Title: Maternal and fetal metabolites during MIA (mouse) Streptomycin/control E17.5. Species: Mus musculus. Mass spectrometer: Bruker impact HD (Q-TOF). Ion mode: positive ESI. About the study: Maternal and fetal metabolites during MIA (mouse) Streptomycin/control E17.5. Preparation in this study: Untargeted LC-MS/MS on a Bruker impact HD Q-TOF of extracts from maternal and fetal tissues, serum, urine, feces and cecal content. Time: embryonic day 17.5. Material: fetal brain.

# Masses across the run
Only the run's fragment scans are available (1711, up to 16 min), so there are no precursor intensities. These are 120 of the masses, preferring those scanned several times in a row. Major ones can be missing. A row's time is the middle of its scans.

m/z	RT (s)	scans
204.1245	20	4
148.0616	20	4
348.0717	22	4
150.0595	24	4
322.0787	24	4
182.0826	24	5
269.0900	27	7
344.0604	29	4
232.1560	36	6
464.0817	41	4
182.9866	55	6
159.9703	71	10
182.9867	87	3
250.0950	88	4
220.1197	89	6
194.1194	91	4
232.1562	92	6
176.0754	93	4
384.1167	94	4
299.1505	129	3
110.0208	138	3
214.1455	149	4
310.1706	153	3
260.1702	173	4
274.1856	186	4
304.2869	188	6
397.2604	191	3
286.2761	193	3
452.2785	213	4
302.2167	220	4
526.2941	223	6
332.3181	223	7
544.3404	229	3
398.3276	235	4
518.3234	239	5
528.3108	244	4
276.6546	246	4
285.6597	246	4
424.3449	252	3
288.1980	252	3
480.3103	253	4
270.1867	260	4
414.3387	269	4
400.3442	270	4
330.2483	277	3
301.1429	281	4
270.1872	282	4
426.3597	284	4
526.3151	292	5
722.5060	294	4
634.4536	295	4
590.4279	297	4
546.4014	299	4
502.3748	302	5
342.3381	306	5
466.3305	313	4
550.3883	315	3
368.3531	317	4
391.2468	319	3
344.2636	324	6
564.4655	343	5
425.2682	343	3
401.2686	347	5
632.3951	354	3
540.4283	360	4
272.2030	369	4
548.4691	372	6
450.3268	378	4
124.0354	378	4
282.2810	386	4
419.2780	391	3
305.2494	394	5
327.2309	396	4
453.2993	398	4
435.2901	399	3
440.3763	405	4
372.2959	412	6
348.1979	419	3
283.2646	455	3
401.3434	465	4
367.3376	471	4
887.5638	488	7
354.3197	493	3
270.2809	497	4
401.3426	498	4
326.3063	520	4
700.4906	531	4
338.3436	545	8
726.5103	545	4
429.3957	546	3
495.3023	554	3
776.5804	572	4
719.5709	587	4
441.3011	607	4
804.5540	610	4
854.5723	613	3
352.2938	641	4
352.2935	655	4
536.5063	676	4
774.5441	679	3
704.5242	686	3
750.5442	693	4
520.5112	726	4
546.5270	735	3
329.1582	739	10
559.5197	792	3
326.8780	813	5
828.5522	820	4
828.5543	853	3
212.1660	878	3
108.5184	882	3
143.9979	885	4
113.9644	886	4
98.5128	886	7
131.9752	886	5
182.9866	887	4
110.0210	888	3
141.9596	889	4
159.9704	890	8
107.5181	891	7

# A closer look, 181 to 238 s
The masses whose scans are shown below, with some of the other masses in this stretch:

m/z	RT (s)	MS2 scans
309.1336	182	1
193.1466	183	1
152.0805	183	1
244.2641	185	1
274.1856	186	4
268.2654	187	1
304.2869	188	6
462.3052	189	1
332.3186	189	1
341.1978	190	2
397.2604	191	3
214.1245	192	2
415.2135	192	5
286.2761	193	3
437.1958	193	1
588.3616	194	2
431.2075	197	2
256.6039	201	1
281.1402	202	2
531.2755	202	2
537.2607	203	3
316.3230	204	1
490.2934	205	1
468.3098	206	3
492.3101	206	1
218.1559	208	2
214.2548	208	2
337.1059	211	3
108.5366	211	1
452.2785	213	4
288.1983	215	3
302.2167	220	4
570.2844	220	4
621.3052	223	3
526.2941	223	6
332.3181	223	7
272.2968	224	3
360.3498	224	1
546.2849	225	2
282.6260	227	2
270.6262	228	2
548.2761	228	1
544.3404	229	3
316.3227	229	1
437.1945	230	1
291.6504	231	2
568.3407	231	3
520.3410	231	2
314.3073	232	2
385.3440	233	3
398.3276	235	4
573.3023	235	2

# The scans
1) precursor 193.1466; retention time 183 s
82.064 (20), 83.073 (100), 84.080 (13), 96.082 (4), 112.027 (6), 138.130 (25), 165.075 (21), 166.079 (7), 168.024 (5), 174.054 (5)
Small ions: 138.130 C9H16N+. Formula candidates: C10H17N4+, score 0.08.

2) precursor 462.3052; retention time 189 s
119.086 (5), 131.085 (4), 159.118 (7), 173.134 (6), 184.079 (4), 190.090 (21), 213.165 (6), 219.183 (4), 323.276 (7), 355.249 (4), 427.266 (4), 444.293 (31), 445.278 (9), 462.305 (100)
Tentative composition C27H44NO3S+.
Candidates for C27H43NO3S [M+H]+, with the chance of each:
0.15 CC(=O)C1CCC2C3CCC4CC(O)C(N5CCSC(C)(C)C5)CC4(C)C3C(=O)CC12C
0.85 not listed
Peak assignments:
119.086: C9H11+
131.085: C10H11+
159.118: C12H15+
173.134: C13H17+
184.079: C9H14NOS+
190.090: C8H16NO2S+
213.165: C16H21+
355.249: C24H35S+
427.266: C27H39O2S+ loss of H2O + NH3
444.293: C27H42NO2S+ loss of H2O
445.278: C27H41O3S+ loss of NH3
462.305: precursor

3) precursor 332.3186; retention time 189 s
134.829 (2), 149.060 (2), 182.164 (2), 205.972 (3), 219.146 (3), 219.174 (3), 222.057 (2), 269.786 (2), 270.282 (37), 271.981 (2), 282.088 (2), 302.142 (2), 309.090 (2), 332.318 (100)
Tentative composition C19H42NO3+. A better scan would help confirm this.
Candidates for C19H41NO3 [M+H]+, with the chance of each:
0.13 CCCCCCCCCCCCCN(CCO)CCOCCO (in silico)
0.87 not listed
Peak assignments:
270.282: C17H36NO+ loss of C2H6O2
332.318: precursor

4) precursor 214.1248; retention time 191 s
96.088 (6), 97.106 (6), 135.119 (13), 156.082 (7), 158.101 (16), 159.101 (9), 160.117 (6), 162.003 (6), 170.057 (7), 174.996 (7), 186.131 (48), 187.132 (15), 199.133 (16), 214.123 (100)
Neutral losses: CO to 186.131. Small ions: 156.082 C11H10N+, 135.119 C10H15+.

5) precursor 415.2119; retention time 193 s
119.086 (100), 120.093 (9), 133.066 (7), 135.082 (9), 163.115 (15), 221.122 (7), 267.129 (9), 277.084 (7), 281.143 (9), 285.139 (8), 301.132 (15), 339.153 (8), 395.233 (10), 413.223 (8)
Ion C24H31O6+, likely [M+H]+ of C24H30O6; structure open.
Peak assignments:
119.086: C9H11+
133.066: C9H9O+

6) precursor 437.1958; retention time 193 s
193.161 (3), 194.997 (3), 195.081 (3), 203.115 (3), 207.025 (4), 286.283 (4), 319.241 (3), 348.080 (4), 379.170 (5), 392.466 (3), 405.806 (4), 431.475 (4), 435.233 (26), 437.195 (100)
Elutes with scan 5, and the two masses fit one molecule, C24H30O6, as [M+H]+ there and [M+Na]+ here. That would make the ion C24H30NaO6+.

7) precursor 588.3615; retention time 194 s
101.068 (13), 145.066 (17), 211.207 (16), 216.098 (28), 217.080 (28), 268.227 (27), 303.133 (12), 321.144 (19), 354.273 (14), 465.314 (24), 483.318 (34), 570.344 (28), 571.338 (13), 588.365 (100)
Ion C27H50N5O9+, likely [M+H]+ of C27H49N5O9; structure open. A better scan would help confirm this.
Peak assignments:
145.066: C10H9O+
211.207: C14H27O+
216.098: C8H14N3O4+
354.273: C14H36N5O5+
483.318: C24H43N4O6+
571.338: C27H47N4O9+ loss of NH3
588.365: precursor

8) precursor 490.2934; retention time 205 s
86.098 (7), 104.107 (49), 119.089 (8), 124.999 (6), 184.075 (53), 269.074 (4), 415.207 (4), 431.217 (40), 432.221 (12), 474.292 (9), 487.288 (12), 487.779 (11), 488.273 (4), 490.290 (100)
Tentative composition C22H46NNaO7P+. Likely class: Glycerophospholipids.
Peak assignments:
86.098: C5H12N+
104.107: C5H14NO+
431.217: C19H37NaO7P+ loss of C3H9N
490.290: precursor

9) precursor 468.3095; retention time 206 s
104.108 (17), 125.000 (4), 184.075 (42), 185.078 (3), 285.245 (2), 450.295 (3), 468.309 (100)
[M+H]+ of LPC 14:0, C22H46NO7P (rule-based lipid annotation).
Peak assignments:
104.108: C5H14NO+
125.000: C2H6O4P+
184.075: C5H15NO4P+
285.245: C17H33O3+
468.309: precursor

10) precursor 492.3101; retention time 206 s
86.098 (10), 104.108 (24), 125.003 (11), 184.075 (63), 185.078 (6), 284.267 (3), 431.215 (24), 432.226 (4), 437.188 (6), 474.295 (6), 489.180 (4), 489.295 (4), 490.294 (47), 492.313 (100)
Likely the lipid LPC 16:2 (C24H46NO7P, [M+H]+).
Peak assignments:
86.098: C5H12N+
104.108: C5H14NO+
184.075: C5H15NO4P+
492.313: precursor

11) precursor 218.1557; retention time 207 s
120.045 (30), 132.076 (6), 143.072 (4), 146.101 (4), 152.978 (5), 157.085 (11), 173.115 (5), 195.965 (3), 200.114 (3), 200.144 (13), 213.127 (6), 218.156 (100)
Tentative composition C14H20NO+.
Peak assignments:
120.045: C7H6NO+ loss of C7H14
200.144: C14H18N+ loss of H2O
218.156: precursor

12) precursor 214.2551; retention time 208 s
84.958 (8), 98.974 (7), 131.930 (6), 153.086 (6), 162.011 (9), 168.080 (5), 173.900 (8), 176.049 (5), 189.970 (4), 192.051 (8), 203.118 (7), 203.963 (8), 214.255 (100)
Tentative composition C14H32N+. A better scan would help confirm this.

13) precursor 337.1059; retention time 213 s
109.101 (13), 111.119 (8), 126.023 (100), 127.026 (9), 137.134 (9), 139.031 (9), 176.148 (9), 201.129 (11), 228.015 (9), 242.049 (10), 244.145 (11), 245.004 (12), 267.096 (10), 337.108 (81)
Tentative composition C18H18NaO5+. The call may need more than this one scan.

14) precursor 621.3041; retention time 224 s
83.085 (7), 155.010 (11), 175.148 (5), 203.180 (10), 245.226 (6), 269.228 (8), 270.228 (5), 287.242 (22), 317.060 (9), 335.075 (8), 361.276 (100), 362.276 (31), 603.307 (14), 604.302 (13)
Likely the lipid LPI 20:4 (C29H49O12P, [M+H]+).
Peak assignments:
83.085: C6H11+
175.148: C13H19+
203.180: C15H23+
245.226: C18H29+
269.228: C20H29+
361.276: C23H37O3+

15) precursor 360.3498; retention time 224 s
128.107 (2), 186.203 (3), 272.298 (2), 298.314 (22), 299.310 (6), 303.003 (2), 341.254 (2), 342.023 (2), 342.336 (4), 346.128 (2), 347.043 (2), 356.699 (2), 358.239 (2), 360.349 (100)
Tentative composition C21H46NO3+.
Peak assignments:
128.107: C7H14NO+
272.298: C17H38NO+ loss of C4H8O2
298.314: C19H40NO+ loss of C2H6O2
342.336: C21H44NO2+ loss of H2O
360.349: precursor

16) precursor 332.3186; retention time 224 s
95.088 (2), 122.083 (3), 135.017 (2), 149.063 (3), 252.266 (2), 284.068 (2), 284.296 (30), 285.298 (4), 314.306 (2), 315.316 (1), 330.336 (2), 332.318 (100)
Tentative composition C19H42NO3+.
Peak assignments:
284.296: C18H38NO+ loss of CH4O2
314.306: C19H40NO2+ loss of H2O
332.318: precursor

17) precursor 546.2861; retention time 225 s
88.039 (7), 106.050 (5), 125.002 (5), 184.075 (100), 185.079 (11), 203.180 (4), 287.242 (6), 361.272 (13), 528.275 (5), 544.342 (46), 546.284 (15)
Likely the lipid LPS 20:4 (C26H44NO9P, [M+H]+).
Peak assignments:
88.039: C3H6NO2+
106.050: C3H8NO3+
203.180: C15H23+
528.275: C26H43NO8P+ loss of H2O
546.284: precursor

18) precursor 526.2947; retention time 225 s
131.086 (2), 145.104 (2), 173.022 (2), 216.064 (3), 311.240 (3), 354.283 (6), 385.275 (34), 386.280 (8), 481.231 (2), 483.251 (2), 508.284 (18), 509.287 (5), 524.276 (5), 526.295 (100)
Ion C27H45NO7P+, likely [M+H]+ of C27H44NO7P; structure open. Likely class: Glycerophospholipids.
Peak assignments:
131.086: C10H11+
173.022: C3H10O6P+
216.064: C5H15NO6P+
311.240: C22H31O+
354.283: C24H36NO+
385.275: C25H37O3+
483.251: C25H40O7P+ loss of C2H5N
508.284: C27H43NO6P+ loss of H2O
526.295: precursor

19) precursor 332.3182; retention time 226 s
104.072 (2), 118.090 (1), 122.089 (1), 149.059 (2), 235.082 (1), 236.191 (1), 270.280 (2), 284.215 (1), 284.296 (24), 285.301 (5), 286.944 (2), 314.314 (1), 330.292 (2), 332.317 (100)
Tentative composition C19H42NO3+. A better scan would help confirm this.
Peak assignments:
104.072: C4H10NO2+
270.280: C17H36NO+ loss of C2H6O2
284.296: C18H38NO+ loss of CH4O2
332.317: precursor

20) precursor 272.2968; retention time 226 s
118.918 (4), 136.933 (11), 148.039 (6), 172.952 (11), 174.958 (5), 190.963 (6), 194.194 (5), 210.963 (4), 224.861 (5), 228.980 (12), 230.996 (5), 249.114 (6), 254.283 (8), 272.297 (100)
Tentative composition C17H38NO+. A better scan would help confirm this.

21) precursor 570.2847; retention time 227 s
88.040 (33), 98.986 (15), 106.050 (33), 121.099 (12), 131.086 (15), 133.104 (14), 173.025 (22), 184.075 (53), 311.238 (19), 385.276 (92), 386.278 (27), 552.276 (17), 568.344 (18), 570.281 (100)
Likely the lipid LPS 22:6 (C28H44NO9P, [M+H]+).
Peak assignments:
88.040: C3H6NO2+
106.050: C3H8NO3+
131.086: C10H11+
184.075: C5H15NO4P+
552.276: C28H43NO8P+ loss of H2O
570.281: precursor

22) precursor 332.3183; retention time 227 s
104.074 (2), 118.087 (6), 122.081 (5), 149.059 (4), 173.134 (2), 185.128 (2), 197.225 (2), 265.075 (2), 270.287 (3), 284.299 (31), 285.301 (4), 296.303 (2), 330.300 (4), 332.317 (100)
Tentative composition C19H42NO3+. A better scan would help confirm this.

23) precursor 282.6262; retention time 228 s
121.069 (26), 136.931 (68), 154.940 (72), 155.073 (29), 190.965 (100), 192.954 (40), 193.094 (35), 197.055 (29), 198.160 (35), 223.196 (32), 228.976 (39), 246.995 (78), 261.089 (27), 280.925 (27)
Likely inorganic or metal-containing ion. A better scan would help confirm this.

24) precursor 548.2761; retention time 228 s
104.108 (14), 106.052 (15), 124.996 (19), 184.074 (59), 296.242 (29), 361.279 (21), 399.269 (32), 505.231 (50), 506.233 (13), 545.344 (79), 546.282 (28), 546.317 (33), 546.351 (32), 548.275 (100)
Tentative composition C27H44NNaO7P+. This ion alone may not settle the call.

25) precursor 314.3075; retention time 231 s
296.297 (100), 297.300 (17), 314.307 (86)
Tentative composition C19H40NO2+. A better scan would help confirm this.
Peak assignments:
296.297: C19H38NO+ loss of H2O
314.307: precursor

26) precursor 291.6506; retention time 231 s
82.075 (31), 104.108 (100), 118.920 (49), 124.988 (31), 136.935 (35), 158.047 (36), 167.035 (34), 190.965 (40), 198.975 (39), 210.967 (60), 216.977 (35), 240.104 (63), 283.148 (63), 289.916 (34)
No confident match or formula.

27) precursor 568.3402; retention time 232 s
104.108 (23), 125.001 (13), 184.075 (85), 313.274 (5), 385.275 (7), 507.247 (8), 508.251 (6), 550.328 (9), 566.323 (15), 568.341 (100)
Likely the lipid LPC 22:6 (C30H50NO7P, [M+H]+).
Peak assignments:
104.108: C5H14NO+
125.001: C2H6O4P+
313.274: C19H37O3+
550.328: C30H49NO6P+ loss of H2O
568.341: precursor

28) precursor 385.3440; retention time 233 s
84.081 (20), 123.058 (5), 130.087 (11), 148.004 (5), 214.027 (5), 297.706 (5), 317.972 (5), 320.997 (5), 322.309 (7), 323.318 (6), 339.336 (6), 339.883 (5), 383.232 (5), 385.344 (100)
Tentative composition C22H45N2O3+.

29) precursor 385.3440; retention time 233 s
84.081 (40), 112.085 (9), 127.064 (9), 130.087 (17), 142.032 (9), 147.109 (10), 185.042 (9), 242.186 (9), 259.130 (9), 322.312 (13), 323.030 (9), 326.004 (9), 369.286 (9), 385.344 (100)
Tentative composition C22H45N2O3+.

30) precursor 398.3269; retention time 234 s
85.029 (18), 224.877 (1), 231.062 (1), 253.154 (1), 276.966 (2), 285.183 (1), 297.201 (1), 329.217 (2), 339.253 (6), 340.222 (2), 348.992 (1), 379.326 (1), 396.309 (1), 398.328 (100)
Tentative composition C23H44NO4+. Likely class: Fatty Acyls.
Peak assignments:
85.029: C4H5O2+
339.253: C20H35O4+ loss of C3H9N
398.328: precursor

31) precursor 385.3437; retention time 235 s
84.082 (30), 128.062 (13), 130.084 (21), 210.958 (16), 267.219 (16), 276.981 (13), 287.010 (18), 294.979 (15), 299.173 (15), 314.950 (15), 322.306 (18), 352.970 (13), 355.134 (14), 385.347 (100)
Tentative composition C22H45N2O3+. A better scan would help confirm this. Much of the strong signal is not assigned to this ion.

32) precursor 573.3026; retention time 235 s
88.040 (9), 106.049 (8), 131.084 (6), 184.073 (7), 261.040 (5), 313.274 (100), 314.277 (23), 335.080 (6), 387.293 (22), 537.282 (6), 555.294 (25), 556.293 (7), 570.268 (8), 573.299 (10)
Likely the lipid LPI 16:0 (C25H49O12P, [M+H]+).
Peak assignments:
313.274: C19H37O3+
537.282: C25H46O10P+ loss of 2 H2O
555.294: C25H48O11P+ loss of H2O

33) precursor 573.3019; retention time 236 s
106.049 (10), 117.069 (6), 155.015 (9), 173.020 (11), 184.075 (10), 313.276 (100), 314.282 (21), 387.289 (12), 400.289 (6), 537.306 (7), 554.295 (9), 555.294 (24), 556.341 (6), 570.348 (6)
Tentatively the lipid LPI 16:0 (C25H49O12P, [M+H]+).
Peak assignments:
313.276: C19H37O3+
555.294: C25H48O11P+ loss of H2O

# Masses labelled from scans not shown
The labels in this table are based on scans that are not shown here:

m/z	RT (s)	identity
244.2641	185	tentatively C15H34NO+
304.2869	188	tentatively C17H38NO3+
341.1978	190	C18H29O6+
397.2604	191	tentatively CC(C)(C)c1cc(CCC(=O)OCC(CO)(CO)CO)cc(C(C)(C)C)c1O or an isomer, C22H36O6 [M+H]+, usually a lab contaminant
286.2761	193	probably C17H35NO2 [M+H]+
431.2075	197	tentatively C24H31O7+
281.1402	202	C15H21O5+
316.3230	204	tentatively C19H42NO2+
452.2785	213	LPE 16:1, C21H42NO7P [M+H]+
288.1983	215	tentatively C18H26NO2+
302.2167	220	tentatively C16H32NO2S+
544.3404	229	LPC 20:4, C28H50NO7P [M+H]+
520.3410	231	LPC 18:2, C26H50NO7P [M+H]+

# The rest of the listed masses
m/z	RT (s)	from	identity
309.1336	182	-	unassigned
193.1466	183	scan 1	unassigned
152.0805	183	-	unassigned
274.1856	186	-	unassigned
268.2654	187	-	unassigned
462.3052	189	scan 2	tentatively C27H44NO3S+
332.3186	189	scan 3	tentatively C19H42NO3+
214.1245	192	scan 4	unassigned
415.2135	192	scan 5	probably C24H30O6 [M+H]+
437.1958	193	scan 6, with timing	probably [M+Na]+ of the molecule that gives 415.2135 (C24H30O6)
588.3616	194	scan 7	probably C27H49N5O9 [M+H]+
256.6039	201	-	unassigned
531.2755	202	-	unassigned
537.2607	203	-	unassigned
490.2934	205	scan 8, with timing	probably [M+Na]+ of the molecule that gives 468.3098 (LPC 14:0)
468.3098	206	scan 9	LPC 14:0, C22H46NO7P [M+H]+
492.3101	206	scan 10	likely LPC 16:2, C24H46NO7P [M+H]+
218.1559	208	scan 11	tentatively C14H20NO+
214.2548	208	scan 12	tentatively C14H32N+
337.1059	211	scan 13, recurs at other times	tentatively C18H18NaO5+ (perhaps background, or a peak's tail)
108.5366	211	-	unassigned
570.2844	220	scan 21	likely LPS 22:6, C28H44NO9P [M+H]+
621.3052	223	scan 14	likely LPI 20:4, C29H49O12P [M+H]+
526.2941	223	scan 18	probably C27H44NO7P [M+H]+
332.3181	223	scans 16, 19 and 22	tentatively C19H42NO3+
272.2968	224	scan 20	tentatively C17H38NO+
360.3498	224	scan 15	tentatively C21H46NO3+
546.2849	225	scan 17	likely LPS 20:4, C26H44NO9P [M+H]+
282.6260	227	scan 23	probably an inorganic or metal-containing ion
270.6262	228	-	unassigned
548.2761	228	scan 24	tentatively C27H44NNaO7P+
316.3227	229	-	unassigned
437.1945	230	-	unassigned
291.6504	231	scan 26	unassigned
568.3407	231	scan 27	likely LPC 22:6, C30H50NO7P [M+H]+
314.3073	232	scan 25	tentatively C19H40NO2+
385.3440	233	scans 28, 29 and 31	tentatively C22H45N2O3+
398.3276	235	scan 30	tentatively C23H44NO4+
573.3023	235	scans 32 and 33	likely LPI 16:0, C25H49O12P [M+H]+

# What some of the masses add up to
- At 192 s, 2 masses probably come from one molecule, C24H30O6: 415.2135 [M+H]+ and 437.1958 [M+Na]+.
- At 206 s, 2 masses probably come from one molecule, LPC 14:0 (C22H46NO7P): 468.3098 [M+H]+ and 490.2934 [M+Na]+.